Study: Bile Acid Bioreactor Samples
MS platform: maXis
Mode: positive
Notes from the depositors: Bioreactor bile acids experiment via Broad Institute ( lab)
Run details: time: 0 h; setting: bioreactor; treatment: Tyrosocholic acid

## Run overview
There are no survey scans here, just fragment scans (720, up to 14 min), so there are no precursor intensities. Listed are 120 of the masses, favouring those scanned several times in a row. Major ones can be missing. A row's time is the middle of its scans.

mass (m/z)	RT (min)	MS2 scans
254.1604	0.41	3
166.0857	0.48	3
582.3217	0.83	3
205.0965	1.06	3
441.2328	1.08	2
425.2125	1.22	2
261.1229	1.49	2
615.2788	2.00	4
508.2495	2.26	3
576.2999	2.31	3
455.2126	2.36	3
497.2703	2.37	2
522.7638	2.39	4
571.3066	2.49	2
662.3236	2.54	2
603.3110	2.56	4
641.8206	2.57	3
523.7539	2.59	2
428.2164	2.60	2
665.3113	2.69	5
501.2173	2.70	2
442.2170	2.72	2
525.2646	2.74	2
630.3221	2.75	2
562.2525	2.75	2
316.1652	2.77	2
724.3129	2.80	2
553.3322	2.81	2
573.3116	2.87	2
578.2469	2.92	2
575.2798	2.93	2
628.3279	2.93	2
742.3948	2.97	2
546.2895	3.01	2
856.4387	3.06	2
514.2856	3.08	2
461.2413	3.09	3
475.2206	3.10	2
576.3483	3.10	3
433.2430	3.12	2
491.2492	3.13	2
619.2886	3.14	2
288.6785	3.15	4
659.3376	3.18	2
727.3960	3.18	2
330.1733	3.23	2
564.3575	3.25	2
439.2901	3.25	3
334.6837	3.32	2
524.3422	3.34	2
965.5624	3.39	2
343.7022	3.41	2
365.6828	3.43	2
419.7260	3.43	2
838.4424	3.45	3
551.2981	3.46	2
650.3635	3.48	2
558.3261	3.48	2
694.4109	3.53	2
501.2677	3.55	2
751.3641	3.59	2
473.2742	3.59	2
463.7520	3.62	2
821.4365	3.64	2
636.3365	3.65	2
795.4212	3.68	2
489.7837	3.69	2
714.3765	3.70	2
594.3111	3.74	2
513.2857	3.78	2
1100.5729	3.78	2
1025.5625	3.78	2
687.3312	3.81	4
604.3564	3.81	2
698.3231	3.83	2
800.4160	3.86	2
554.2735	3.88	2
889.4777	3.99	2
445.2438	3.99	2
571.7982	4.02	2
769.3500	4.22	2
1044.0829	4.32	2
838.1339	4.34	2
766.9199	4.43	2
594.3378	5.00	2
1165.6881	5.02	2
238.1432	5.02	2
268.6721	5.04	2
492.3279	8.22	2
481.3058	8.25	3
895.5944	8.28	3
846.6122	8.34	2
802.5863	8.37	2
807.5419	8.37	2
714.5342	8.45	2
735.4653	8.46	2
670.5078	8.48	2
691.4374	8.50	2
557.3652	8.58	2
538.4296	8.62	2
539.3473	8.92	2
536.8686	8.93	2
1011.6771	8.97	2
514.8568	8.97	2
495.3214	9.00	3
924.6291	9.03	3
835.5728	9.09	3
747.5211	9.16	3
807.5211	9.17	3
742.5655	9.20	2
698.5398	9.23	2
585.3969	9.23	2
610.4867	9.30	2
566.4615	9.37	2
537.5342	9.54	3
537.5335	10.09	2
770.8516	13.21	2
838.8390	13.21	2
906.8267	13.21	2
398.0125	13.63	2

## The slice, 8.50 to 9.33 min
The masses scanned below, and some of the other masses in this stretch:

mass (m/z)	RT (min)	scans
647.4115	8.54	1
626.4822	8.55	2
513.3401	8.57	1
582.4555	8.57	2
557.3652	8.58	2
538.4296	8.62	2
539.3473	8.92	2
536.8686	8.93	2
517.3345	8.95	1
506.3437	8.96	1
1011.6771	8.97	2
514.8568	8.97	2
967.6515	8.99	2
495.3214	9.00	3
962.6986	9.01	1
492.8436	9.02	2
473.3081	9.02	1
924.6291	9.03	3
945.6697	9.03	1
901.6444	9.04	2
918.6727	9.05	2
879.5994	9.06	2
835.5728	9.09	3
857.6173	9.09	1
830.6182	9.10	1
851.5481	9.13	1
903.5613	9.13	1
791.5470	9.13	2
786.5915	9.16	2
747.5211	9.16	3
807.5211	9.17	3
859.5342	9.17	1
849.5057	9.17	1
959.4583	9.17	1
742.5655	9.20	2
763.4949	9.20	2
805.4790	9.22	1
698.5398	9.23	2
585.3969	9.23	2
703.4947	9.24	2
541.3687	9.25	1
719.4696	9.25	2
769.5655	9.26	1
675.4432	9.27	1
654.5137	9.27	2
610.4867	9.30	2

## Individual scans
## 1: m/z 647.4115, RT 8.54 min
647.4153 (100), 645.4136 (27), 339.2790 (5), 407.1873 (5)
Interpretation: Tentative composition C32H64KO10+. This ion alone may not settle the call.

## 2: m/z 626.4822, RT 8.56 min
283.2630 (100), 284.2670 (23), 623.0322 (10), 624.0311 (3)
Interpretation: [M+NH4]+ of C32H64O10; a weak lead is CCCCCCCCCCCCCCCC(=O)OCCOCCOCCOCCOCCOCCOCCOCCO or something close to it. Likely class: Fatty Acyls.
Assigned peaks: 283.2630: C18H35O2+

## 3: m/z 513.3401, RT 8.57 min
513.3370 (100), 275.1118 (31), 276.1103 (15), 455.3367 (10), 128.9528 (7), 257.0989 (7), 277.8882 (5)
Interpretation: [M+Na]+ of C26H50O8; probably CCCCCCCCCCCCCCCC(=O)OCCOCCOCCOCCOCC(=O)O or a near isomer.

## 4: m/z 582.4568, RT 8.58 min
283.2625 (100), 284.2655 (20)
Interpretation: [M+NH4]+ of C30H60O9; probably CCCCCCCCCCCCCCCC(=O)OCCOCCOCCOCCOCCOCCOCCO or a near isomer. Likely class: Fatty Acyls.
Assigned peaks: 283.2625: C18H35O2+

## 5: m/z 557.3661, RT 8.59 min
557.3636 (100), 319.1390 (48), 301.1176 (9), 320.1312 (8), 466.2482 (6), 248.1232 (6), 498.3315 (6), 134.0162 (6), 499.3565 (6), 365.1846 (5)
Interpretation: [M+Na]+ of C28H54O9; a weak lead is CCCCCCCCCCCCCCCC(=O)OCCOCCOCCOCCOCCOCC(=O)O or something close to it. Likely class: Carboxylic acids and derivatives. This scan alone may not settle the call.
Assigned peaks: 365.1846: C16H29O9+; 499.3565: C26H52NaO7+; 557.3636: precursor

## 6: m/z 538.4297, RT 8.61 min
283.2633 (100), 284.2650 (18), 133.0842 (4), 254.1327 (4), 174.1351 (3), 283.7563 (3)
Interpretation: [M+NH4]+ of C28H56O8; probably CCCCCCCCCCCCCCCC(=O)OCCOCCOCCOCCOCCOCCO or a near isomer. Likely class: Fatty Acyls.
Assigned peaks: 283.2633: C18H35O2+

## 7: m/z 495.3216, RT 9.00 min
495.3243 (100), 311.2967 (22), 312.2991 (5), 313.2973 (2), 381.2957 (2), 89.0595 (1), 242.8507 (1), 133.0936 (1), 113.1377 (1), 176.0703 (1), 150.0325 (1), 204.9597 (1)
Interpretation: Low-mass fragments fit 89.0595 C4H9O2+. Candidate ion formulas, none certain: C30H43N2O4+, score 0.21. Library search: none.

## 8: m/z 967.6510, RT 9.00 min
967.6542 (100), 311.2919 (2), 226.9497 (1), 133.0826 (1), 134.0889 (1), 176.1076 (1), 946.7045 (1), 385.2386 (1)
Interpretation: The ion is C48H96NaO17+. This ion alone may not settle the call.

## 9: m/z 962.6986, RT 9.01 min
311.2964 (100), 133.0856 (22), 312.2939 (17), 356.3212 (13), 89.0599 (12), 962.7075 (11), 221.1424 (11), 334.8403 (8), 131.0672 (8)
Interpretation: Ion C48H100NO17+, likely [M+NH4]+ of C48H96O17; structure open.
Assigned peaks: 89.0599: C4H9O2+; 133.0856: C6H13O3+; 311.2964: C20H39O2+; 962.7075: precursor
Chance of each structure for C48H96O17 [M+NH4]+: CCCCCCCCCCCCCCCCCC(=O)OCCOCCOCCOCCOCCOCCOCCOCCOCCOCCOCCOCCOCCOCCOCCO (in silico), p=0.20; none of these, p=0.80

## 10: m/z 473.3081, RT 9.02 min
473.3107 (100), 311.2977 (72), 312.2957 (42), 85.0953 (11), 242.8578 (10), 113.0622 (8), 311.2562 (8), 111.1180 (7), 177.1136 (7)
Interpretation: Precursor loses C6H10O5 to 311.2562. Low-mass fragments fit 111.1180 C8H15+. No confident formula. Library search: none.

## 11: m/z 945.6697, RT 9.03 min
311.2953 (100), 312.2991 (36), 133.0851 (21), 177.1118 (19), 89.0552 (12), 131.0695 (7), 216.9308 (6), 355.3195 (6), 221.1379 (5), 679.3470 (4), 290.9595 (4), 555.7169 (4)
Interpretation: Comes out with scan 9, and together they fit one molecule, C48H96O17, as [M+NH4]+ there and [M+H]+ here. So this ion is probably C48H97O17+.
Assigned peaks: 131.0695: C6H11O3+; 133.0851: C6H13O3+; 177.1118: C8H17O4+; 221.1379: C10H21O5+; 311.2953: C20H39O2+; 355.3195: C22H43O3+
Chance of each structure for C48H96O17 [M+H]+: CCCCCCCCCCCCCCCCCC(=O)OCCOCCOCCOCCOCCOCCOCCOCCOCCOCCOCCOCCOCCOCCOCCO (in silico), p=0.19; none of these, p=0.81

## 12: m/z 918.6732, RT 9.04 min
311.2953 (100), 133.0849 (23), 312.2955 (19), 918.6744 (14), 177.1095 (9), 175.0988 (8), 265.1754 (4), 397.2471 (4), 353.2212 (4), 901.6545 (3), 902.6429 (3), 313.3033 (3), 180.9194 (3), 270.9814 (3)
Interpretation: [M+NH4]+ of C46H92O16; a weak lead is CCCCCCCCCCCCCCCCCC(=O)OCCOCCOCCOCCOCCOCCOCCOCCOCCOCCOCCOCCOCCOCCO or something close to it.
Assigned peaks: 133.0849: C6H13O3+; 311.2953: C20H39O2+; 918.6744: precursor

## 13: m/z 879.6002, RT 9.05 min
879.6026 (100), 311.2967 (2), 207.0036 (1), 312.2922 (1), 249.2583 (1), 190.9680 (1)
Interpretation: Tentative composition C44H88NaO15+. This ion alone may not settle the call.
Assigned peaks: 249.2583: C18H33+; 311.2967: C20H39O2+; 879.6026: precursor

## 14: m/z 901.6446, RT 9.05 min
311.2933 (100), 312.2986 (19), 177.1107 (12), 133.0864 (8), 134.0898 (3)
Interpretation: Elutes with scan 12, and together they fit one molecule, C46H92O16, as [M+NH4]+ there and [M+H]+ here. That would make the ion C46H93O16+.
Assigned peaks: 133.0864: C6H13O3+; 177.1107: C8H17O4+; 311.2933: C20H39O2+
Chance of each structure for C46H92O16 [M+H]+: CCCCCCCCCCCCCCCCCC(=O)OCCOCCOCCOCCOCCOCCOCCOCCOCCOCCOCCOCCOCCOCCO, p=0.49; none of these, p=0.51

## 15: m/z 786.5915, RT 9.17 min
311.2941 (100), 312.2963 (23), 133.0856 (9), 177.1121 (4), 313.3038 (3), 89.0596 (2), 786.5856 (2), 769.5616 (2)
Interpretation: [M+NH4]+ of C40H80O13; a weak lead is CCCCCCCCCCCCCCCCCC(=O)OCCOCCOCCOCCOCCOCCOCCOCCOCCOCCOCCO or something close to it. Likely class: Fatty Acyls.
Assigned peaks: 133.0856: C6H13O3+; 177.1121: C8H17O4+; 311.2941: C20H39O2+; 786.5856: precursor

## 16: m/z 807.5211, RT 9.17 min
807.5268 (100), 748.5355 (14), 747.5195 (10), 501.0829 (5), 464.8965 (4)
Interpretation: Comes out with scan 15, and the two masses fit one molecule, C40H80O13, as [M+NH4]+ there and [M+K]+ here. The ion is then C40H80KO13+.

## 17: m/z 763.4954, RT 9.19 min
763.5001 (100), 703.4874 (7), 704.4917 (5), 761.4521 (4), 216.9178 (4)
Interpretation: Tentative composition C38H76KO12+. This ion alone may not settle the call.

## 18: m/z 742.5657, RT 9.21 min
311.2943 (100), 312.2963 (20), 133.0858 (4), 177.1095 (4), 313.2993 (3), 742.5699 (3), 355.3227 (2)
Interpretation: [M+NH4]+ of C38H76O12; a weak lead is CCCCCCCCCCCCCCCCCC(=O)OCCOCCOCCOCCOCCOCCOCCOCCOCCOCCO or something close to it. Likely class: Fatty Acyls.
Assigned peaks: 133.0858: C6H13O3+; 311.2943: C20H39O2+; 742.5699: precursor

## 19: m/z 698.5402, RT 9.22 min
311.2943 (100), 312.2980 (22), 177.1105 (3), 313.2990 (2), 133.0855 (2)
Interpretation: [M+NH4]+ of C36H72O11; probably CCCCCCCCCCCCCCCCCC(=O)OCCOCCOCCOCCOCCOCCOCCOCCOCCO or a near isomer. Likely class: Fatty Acyls.
Assigned peaks: 311.2943: C20H39O2+

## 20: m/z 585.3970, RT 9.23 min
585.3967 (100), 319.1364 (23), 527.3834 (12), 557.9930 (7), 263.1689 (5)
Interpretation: The ion is C30H58NaO9+. This scan alone may not settle the call.

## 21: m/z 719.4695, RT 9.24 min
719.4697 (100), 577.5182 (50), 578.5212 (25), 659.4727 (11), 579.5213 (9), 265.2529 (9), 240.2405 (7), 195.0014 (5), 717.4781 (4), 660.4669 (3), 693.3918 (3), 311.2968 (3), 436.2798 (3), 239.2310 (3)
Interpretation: Comes out with scan 19, and together they fit one molecule, C36H72O11, as [M+NH4]+ there and [M+K]+ here. The ion is then C36H72KO11+.

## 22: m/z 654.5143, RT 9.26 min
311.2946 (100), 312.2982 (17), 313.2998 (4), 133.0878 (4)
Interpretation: [M+NH4]+ of C34H68O10; probably CCCCCCCCCCCCCCCCCC(=O)OCCOCCOCCOCCOCCOCCOCCOCCO or a near isomer. Likely class: Fatty Acyls.
Assigned peaks: 311.2946: C20H39O2+

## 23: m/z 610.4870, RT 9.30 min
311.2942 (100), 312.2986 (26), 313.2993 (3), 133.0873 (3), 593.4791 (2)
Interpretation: [M+NH4]+ of C32H64O9; a weak lead is CCCCCCCCCCCCCCCCCC(=O)OCCOCCOCCOCCOCCOCCOCCO or something close to it.
Assigned peaks: 311.2942: C20H39O2+

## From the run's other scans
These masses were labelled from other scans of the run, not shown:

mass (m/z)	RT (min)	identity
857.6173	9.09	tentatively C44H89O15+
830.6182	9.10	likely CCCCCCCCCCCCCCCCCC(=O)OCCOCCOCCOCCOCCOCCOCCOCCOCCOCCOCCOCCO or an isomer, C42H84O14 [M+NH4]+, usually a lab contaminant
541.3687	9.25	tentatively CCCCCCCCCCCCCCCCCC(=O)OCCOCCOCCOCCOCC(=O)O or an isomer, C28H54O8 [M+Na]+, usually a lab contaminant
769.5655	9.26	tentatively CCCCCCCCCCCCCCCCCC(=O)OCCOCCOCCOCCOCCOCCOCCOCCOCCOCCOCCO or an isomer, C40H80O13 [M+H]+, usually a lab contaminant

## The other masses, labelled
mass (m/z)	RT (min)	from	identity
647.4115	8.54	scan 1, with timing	probably [M+K]+ of the molecule that gives 626.4822 (C32H64O10), usually a lab contaminant
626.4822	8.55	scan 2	tentatively CCCCCCCCCCCCCCCC(=O)OCCOCCOCCOCCOCCOCCOCCOCCO or an isomer, C32H64O10 [M+NH4]+, usually a lab contaminant
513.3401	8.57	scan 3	likely CCCCCCCCCCCCCCCC(=O)OCCOCCOCCOCCOCC(=O)O or an isomer, C26H50O8 [M+Na]+, usually a lab contaminant
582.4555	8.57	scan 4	likely CCCCCCCCCCCCCCCC(=O)OCCOCCOCCOCCOCCOCCOCCO or an isomer, C30H60O9 [M+NH4]+, usually a lab contaminant
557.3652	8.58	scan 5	tentatively CCCCCCCCCCCCCCCC(=O)OCCOCCOCCOCCOCCOCC(=O)O or an isomer, C28H54O9 [M+Na]+, usually a lab contaminant
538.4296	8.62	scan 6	likely CCCCCCCCCCCCCCCC(=O)OCCOCCOCCOCCOCCOCCO or an isomer, C28H56O8 [M+NH4]+, usually a lab contaminant
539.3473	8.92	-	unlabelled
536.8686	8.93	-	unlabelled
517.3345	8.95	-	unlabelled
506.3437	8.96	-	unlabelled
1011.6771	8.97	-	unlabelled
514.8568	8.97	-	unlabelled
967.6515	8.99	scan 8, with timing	probably [M+Na]+ of the molecule that gives 945.6697 (C48H96O17)
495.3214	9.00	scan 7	unlabelled
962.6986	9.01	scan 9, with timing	probably [M+NH4]+ of the molecule that gives 945.6697 (C48H96O17)
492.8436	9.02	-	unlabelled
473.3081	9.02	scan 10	unlabelled
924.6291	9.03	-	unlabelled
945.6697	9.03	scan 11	probably C48H96O17 [M+H]+
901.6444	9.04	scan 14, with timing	probably [M+H]+ of the molecule that gives 918.6727 (C46H92O16), usually a lab contaminant
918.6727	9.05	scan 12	tentatively CCCCCCCCCCCCCCCCCC(=O)OCCOCCOCCOCCOCCOCCOCCOCCOCCOCCOCCOCCOCCOCCO or an isomer, C46H92O16 [M+NH4]+, usually a lab contaminant
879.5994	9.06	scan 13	tentatively C44H88NaO15+
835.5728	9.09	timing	probably [M+Na]+ of the molecule that gives 830.6182 (C42H84O14), usually a lab contaminant
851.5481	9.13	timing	probably [M+K]+ of the molecule that gives 830.6182 (C42H84O14), usually a lab contaminant
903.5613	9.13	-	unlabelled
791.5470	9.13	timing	probably [M+Na]+ of the molecule that gives 786.5915 (C40H80O13), usually a lab contaminant
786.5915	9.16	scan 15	tentatively CCCCCCCCCCCCCCCCCC(=O)OCCOCCOCCOCCOCCOCCOCCOCCOCCOCCOCCO or an isomer, C40H80O13 [M+NH4]+, usually a lab contaminant
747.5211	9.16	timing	probably [M+Na]+ of the molecule that gives 742.5655 (C38H76O12), usually a lab contaminant
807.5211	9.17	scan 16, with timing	probably [M+K]+ of the molecule that gives 786.5915 (C40H80O13), usually a lab contaminant
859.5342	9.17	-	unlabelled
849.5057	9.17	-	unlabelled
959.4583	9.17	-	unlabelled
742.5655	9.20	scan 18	tentatively CCCCCCCCCCCCCCCCCC(=O)OCCOCCOCCOCCOCCOCCOCCOCCOCCOCCO or an isomer, C38H76O12 [M+NH4]+, usually a lab contaminant
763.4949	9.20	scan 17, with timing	probably [M+K]+ of the molecule that gives 742.5655 (C38H76O12), usually a lab contaminant
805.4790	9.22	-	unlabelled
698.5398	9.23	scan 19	likely CCCCCCCCCCCCCCCCCC(=O)OCCOCCOCCOCCOCCOCCOCCOCCOCCO or an isomer, C36H72O11 [M+NH4]+, usually a lab contaminant
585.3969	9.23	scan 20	probably C30H58NaO9+
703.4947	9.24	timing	probably [M+Na]+ of the molecule that gives 698.5398 (C36H72O11), usually a lab contaminant
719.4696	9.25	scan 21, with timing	probably [M+K]+ of the molecule that gives 698.5398 (C36H72O11), usually a lab contaminant
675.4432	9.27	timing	probably [M+K]+ of the molecule that gives 654.5137 (C34H68O10), usually a lab contaminant
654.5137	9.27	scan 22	likely CCCCCCCCCCCCCCCCCC(=O)OCCOCCOCCOCCOCCOCCOCCOCCO or an isomer, C34H68O10 [M+NH4]+, usually a lab contaminant
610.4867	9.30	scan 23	tentatively CCCCCCCCCCCCCCCCCC(=O)OCCOCCOCCOCCOCCOCCOCCO or an isomer, C32H64O9 [M+NH4]+, usually a lab contaminant

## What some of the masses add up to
- At 8.55 min, 2 masses probably come from one molecule, tentatively CCCCCCCCCCCCCCCC(=O)OCCOCCOCCOCCOCCOCCOCCOCCO or an isomer (C32H64O10), usually a lab contaminant: 626.4822 [M+NH4]+ and 647.4115 [M+K]+.
- At 9.03 min, 3 masses probably come from one molecule, C48H96O17: 945.6697 [M+H]+, 967.6515 [M+Na]+ and 962.6986 [M+NH4]+.
- At 9.05 min, 2 masses probably come from one molecule, tentatively CCCCCCCCCCCCCCCCCC(=O)OCCOCCOCCOCCOCCOCCOCCOCCOCCOCCOCCOCCOCCOCCO or an isomer (C46H92O16), usually a lab contaminant: 918.6727 [M+NH4]+ and 901.6444 [M+H]+.
- At 9.10 min, 3 masses probably come from one molecule, likely CCCCCCCCCCCCCCCCCC(=O)OCCOCCOCCOCCOCCOCCOCCOCCOCCOCCOCCOCCO or an isomer (C42H84O14), usually a lab contaminant: 830.6182 [M+NH4]+, 835.5728 [M+Na]+ and 851.5481 [M+K]+.
- At 9.16 min, 3 masses probably come from one molecule, tentatively CCCCCCCCCCCCCCCCCC(=O)OCCOCCOCCOCCOCCOCCOCCOCCOCCOCCOCCO or an isomer (C40H80O13), usually a lab contaminant: 786.5915 [M+NH4]+, 791.5470 [M+Na]+ and 807.5211 [M+K]+.
- At 9.20 min, 3 masses probably come from one molecule, tentatively CCCCCCCCCCCCCCCCCC(=O)OCCOCCOCCOCCOCCOCCOCCOCCOCCOCCO or an isomer (C38H76O12), usually a lab contaminant: 742.5655 [M+NH4]+, 747.5211 [M+Na]+ and 763.4949 [M+K]+.
- At 9.23 min, 3 masses probably come from one molecule, likely CCCCCCCCCCCCCCCCCC(=O)OCCOCCOCCOCCOCCOCCOCCOCCOCCO or an isomer (C36H72O11), usually a lab contaminant: 698.5398 [M+NH4]+, 703.4947 [M+Na]+ and 719.4696 [M+K]+.
- At 9.27 min, 2 masses probably come from one molecule, likely CCCCCCCCCCCCCCCCCC(=O)OCCOCCOCCOCCOCCOCCOCCOCCO or an isomer (C34H68O10), usually a lab contaminant: 654.5137 [M+NH4]+ and 675.4432 [M+K]+.